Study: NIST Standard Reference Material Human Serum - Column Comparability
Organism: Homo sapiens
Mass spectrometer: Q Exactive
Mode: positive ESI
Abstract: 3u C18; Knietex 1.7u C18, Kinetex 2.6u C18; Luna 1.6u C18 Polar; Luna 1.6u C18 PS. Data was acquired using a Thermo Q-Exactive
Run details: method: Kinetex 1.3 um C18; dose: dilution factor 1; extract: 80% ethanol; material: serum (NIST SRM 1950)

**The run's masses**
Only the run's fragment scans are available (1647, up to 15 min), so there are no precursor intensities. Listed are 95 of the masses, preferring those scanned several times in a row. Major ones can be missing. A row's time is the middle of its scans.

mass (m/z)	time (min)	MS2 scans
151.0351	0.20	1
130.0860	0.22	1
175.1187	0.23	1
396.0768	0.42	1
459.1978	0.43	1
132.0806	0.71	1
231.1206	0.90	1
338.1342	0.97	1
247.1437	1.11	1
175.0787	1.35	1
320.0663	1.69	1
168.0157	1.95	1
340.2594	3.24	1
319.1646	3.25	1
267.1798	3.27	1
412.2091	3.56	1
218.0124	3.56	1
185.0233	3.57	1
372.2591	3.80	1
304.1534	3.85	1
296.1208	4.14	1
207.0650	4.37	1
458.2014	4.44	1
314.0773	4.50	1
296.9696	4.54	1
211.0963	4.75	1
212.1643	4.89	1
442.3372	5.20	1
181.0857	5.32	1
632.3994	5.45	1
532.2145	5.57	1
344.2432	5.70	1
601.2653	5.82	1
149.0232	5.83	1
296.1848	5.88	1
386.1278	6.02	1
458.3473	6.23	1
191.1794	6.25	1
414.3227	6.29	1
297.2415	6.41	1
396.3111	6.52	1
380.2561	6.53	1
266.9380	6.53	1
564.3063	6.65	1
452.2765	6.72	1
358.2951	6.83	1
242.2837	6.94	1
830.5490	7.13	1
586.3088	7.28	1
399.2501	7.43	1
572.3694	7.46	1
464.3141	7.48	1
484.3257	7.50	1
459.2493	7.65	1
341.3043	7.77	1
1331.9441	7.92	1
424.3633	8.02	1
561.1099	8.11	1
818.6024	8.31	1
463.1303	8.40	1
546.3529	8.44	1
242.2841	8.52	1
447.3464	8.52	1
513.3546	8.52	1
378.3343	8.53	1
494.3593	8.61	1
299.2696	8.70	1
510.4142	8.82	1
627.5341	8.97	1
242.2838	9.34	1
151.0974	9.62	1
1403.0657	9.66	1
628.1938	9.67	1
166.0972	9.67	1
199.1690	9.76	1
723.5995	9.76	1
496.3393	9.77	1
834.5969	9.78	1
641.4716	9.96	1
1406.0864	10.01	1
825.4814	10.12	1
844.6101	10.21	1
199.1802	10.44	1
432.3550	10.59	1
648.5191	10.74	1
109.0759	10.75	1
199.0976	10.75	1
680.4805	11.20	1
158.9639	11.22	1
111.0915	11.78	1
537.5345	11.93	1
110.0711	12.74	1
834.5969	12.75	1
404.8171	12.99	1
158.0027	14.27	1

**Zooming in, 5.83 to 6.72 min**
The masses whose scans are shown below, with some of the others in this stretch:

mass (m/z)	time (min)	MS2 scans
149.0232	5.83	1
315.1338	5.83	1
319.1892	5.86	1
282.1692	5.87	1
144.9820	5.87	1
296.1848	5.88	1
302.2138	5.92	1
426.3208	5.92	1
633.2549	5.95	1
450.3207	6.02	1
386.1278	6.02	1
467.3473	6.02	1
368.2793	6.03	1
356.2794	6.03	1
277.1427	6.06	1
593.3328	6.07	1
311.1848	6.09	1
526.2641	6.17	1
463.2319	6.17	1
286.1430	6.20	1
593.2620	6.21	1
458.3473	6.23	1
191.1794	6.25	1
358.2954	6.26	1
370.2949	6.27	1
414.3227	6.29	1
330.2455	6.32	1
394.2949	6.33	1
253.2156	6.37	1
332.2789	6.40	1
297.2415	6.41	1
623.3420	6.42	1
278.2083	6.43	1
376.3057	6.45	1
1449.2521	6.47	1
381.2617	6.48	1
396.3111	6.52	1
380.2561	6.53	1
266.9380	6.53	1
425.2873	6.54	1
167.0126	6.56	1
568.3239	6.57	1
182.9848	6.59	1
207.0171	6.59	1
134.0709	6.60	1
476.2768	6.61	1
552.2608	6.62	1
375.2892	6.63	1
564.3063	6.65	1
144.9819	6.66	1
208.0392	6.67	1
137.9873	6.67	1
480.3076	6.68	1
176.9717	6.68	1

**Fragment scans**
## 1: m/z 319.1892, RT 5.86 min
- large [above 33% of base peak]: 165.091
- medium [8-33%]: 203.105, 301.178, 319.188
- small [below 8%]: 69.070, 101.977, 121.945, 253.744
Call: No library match. Tentative formulas, best first: C14H28ClN4O2+, score 0.12. Small ions: 69.070 C5H9+.

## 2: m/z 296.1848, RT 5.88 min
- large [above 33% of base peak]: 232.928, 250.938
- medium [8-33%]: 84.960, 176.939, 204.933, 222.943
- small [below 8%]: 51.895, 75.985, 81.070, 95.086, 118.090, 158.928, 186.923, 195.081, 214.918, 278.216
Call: Reads as inorganic or metal-containing ion. Confidence 0.80.

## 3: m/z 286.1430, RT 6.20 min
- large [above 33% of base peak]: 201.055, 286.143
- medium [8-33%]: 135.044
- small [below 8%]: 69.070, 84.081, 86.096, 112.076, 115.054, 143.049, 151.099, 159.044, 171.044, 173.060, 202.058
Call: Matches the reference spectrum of Piperine. Formula C17H19NO3, ion [M+H]+, structure O=C(C=CC=Cc1ccc2c(c1)OCO2)N1CCCCC1.
Peak formulas, by exact mass: 286.143 = C17H20NO3+ (precursor) | 201.055 = C12H9O3+ (loss of C5H11N) | 173.060 = C11H9O2+ (loss of C6H11NO) | 171.044 = C11H7O2+ (loss of C6H13NO) | 159.044 = C10H7O2+ (loss of C7H13NO) | 143.049 = C10H7O+ (loss of C7H13NO2) | 135.044 = C8H7O2+ (loss of C9H13NO) | 115.054 = C9H7+ (loss of C8H13NO3) | 112.076 = C6H10NO+ (loss of C11H10O2) | 86.096 = C5H12N+ | 84.081 = C5H10N+ tetrahydropyridinium (piperidine type) | 69.070 = C5H9+

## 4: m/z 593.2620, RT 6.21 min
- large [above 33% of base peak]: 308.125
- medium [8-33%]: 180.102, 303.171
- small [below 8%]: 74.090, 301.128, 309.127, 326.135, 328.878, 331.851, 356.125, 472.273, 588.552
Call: Comes out with scan 3, and the two masses fit one molecule, C17H19NO3, as [M+H]+ there and [2M+Na]+ here. So this ion is probably C34H38N2NaO6+.
Peak formulas, by exact mass: 308.125 = C17H19NNaO3+ | 180.102 = C10H14NO2+

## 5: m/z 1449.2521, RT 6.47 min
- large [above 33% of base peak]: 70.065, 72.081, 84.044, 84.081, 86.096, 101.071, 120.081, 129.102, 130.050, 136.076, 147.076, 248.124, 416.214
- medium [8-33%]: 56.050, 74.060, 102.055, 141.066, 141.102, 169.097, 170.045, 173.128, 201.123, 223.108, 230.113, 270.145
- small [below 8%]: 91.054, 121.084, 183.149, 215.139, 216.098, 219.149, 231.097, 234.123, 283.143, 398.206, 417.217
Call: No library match. No confident formula. Small ions: 173.128 C8H17N2O2+, 169.097 C8H13N2O2+, 147.076 C5H11N2O3+, 141.102 C7H13N2O+, 141.066 C6H9N2O2+, 136.076 C8H10NO+, 130.050 C5H8NO3+, 129.102 C6H13N2O+, 120.081 C8H10N+, 102.055 C4H8NO2+, 101.071 C4H9N2O+, 91.054 C7H7+, 86.096 C5H12N+, 84.081 C5H10N+, 84.044 C4H6NO+, 74.060 C3H8NO+, 72.081 C4H10N+, 70.065 C4H8N+, 56.050 C3H6N+. Possible markers: 136.076 (tyrosine immonium), 120.081 (phenylalanine immonium), 86.096 (leucine or isoleucine immonium).

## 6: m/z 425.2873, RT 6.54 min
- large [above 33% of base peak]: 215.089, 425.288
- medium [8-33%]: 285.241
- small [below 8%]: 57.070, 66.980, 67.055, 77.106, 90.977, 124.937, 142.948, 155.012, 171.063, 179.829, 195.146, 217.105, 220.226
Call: C22H42NaO6+; most likely C22H42O6 as [M+Na]+. No structure assigned. This scan alone may not settle the call. Confidence 0.70.
Peak formulas, by exact mass: 425.288 = C22H42NaO6+ (precursor) | 285.241 = C17H33O3+ (loss of C5H9NaO3) | 217.105 = C8H18NaO5+ | 215.089 = C8H16NaO5+ | 171.063 = C6H12NaO4+

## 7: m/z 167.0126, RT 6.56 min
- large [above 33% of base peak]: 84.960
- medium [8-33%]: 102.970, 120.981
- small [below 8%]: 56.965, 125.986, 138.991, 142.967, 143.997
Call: Reads as inorganic or metal-containing ion. Confidence 0.80.

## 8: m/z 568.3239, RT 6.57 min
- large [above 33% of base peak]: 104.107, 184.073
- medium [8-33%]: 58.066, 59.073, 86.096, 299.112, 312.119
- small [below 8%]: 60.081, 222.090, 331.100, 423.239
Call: Tentatively the lipid PC 18:1;O2 (C26H50NO10P, [M+H]+). Confidence 0.66.
Peak formulas, by exact mass: 312.119 = C11H23NO7P+ | 299.112 = C14H19O7+ | 222.090 = C8H17NO4P+ | 184.073 = C5H15NO4P+ | 104.107 = C5H14NO+ | 86.096 = C5H12N+ | 58.066 = C3H8N+

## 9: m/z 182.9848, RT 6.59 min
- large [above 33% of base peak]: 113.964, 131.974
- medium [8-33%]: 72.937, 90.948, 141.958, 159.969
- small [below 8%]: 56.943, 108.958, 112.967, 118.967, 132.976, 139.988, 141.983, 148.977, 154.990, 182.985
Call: Reads as inorganic or metal-containing ion. Confidence 0.80.

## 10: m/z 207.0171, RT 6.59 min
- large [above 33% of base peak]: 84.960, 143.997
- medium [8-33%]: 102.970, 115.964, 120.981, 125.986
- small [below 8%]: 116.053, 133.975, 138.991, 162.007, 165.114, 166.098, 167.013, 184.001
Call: Reads as inorganic or metal-containing ion. Confidence 0.80.

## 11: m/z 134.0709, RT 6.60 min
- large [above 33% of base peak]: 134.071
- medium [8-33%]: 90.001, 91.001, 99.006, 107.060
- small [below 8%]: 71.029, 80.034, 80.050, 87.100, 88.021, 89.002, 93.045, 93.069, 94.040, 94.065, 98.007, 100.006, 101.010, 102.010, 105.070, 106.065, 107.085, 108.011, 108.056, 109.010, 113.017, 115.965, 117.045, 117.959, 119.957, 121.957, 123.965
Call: Ion formula C7H8N3+; adduct and structure open. This scan alone may not settle the call.

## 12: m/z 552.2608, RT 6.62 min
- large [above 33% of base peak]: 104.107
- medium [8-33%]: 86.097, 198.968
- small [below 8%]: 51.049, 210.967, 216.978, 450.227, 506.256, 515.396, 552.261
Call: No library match. No confident formula. Small ions: 104.107 C5H14NO+, 86.097 C5H12N+. Possible markers: 104.107 (choline).

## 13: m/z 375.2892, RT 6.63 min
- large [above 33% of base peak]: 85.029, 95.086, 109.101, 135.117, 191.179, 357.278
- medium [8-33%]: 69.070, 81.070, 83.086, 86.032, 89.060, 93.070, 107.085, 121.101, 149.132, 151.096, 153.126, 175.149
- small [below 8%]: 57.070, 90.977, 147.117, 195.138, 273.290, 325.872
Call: Ion formula C24H39O3+; adduct and structure open. Confidence 1.00. Class: Steroids and steroid derivatives.
Peak formulas, by exact mass: 357.278 = C24H37O2+ (loss of H2O) | 195.138 = C12H19O2+ (loss of C12H20O) | 191.179 = C14H23+ (loss of C10H16O3) | 175.149 = C13H19+ | 153.126 = C10H17O+ | 149.132 = C11H17+ | 147.117 = C11H15+ | 135.117 = C10H15+ | 121.101 = C9H13+ | 109.101 = C8H13+ | 107.085 = C8H11+ | 95.086 = C7H11+ | 93.070 = C7H9+ | 85.029 = C4H5O2+ | 83.086 = C6H11+ | 81.070 = C6H9+ | 69.070 = C5H9+ | 57.070 = C4H9+

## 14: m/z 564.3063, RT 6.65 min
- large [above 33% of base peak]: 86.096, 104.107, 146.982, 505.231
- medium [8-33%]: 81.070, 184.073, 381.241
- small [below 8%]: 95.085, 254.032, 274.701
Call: Likely the lipid LPC 20:5 (C28H48NO7P, [M+Na]+). This ion alone may not settle the call. Confidence 0.73.
Peak formulas, by exact mass: 505.231 = C25H39NaO7P+ (loss of C3H9N) | 146.982 = C2H5NaO4P+ | 104.107 = C5H14NO+ | 95.085 = C7H11+ | 86.096 = C5H12N+ | 81.070 = C6H9+

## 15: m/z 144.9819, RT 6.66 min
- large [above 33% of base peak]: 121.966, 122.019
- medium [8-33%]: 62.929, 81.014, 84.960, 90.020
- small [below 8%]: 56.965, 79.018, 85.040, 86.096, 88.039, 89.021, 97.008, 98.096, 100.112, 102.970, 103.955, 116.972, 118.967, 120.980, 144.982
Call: Reads as inorganic or metal-containing ion. Confidence 0.80.

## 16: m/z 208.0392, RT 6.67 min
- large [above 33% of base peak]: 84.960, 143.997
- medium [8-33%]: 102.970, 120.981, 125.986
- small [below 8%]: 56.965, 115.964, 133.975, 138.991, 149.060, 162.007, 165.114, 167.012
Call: Reads as calcium adduct ion (CaC7H10N3O2+). Confidence 0.80.

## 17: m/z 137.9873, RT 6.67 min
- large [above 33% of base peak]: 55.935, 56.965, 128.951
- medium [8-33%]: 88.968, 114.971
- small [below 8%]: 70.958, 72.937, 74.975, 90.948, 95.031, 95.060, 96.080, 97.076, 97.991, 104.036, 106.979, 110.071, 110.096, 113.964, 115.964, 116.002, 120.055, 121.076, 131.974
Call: Reads as inorganic or metal-containing ion. Confidence 0.80.

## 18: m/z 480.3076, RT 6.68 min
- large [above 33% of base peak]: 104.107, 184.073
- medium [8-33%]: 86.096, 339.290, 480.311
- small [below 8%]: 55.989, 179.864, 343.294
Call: Ion formula C23H47NO7P+; adduct and structure open. Confidence 1.00.
Peak formulas, by exact mass: 480.311 = C23H47NO7P+ (precursor) | 339.290 = C21H39O3+ (loss of C2H8NO4P) | 184.073 = C5H15NO4P+ | 104.107 = C5H14NO+ | 86.096 = C5H12N+

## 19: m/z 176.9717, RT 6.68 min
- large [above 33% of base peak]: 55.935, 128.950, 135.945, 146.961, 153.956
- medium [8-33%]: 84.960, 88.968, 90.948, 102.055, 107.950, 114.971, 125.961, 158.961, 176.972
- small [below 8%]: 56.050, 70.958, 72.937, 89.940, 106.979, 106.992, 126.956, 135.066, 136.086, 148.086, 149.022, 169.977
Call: Reads as inorganic or metal-containing ion. Confidence 0.80.

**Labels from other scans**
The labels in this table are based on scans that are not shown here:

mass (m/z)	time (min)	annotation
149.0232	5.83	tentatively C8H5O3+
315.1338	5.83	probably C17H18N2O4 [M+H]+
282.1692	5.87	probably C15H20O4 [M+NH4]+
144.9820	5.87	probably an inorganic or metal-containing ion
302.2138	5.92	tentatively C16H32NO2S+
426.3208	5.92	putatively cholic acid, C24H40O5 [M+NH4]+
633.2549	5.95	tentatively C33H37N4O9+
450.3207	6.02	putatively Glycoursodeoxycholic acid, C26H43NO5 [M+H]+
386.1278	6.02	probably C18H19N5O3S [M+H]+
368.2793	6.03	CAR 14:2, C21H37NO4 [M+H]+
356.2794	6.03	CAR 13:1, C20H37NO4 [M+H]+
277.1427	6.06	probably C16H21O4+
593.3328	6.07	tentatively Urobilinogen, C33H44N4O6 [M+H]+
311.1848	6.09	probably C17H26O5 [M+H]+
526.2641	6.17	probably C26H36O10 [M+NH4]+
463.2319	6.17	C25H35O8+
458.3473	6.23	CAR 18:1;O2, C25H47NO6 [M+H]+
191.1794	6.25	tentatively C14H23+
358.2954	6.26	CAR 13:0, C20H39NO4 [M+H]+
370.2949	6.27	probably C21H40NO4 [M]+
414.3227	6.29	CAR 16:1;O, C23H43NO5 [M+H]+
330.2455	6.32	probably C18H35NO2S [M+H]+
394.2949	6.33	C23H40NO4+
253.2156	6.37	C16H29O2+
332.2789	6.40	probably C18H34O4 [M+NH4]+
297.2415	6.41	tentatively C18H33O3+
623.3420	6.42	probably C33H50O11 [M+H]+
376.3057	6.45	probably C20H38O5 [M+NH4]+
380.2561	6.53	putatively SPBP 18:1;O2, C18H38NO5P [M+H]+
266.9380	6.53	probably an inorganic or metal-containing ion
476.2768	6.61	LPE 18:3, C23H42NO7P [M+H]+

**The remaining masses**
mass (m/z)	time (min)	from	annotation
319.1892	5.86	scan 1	unknown
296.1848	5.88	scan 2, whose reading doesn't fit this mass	unknown
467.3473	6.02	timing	probably [M+NH4]+ of the molecule that gives 450.3207 (putatively Glycoursodeoxycholic acid)
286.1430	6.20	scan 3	putatively Piperine, C17H19NO3 [M+H]+
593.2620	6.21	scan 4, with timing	probably [2M+Na]+ of the molecule that gives 286.1430 (putatively Piperine)
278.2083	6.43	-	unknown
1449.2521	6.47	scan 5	unknown
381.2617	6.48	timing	probably [M+Na]+ of the molecule that gives 376.3057 (C20H38O5)
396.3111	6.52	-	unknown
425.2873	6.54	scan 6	probably C22H42O6 [M+Na]+
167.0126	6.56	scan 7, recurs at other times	probably an inorganic or metal-containing ion (perhaps background, or a peak's tail)
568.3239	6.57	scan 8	tentatively PC 18:1;O2, C26H50NO10P [M+H]+
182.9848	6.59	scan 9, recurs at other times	probably an inorganic or metal-containing ion (perhaps background, or a peak's tail)
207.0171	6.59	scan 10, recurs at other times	probably an inorganic or metal-containing ion (perhaps background, or a peak's tail)
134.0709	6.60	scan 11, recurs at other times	probably C7H8N3+ (perhaps background, or a peak's tail)
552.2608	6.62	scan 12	unknown
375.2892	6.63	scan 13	C24H39O3+
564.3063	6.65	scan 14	likely LPC 20:5, C28H48NO7P [M+Na]+
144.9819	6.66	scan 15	probably an inorganic or metal-containing ion
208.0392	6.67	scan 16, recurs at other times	probably a calcium adduct ion (perhaps background, or a peak's tail)
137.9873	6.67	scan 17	probably an inorganic or metal-containing ion
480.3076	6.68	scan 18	C23H47NO7P+
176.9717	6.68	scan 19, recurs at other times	probably an inorganic or metal-containing ion (perhaps background, or a peak's tail)

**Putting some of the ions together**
- At 6.02 min, 2 masses probably come from one molecule, putatively Glycoursodeoxycholic acid (C26H43NO5): 450.3207 [M+H]+ and 467.3473 [M+NH4]+.
- At 6.20 min, 2 masses probably come from one molecule, putatively Piperine (C17H19NO3): 286.1430 [M+H]+ and 593.2620 [2M+Na]+.
- At 6.45 min, 2 masses probably come from one molecule, C20H38O5: 376.3057 [M+NH4]+ and 381.2617 [M+Na]+.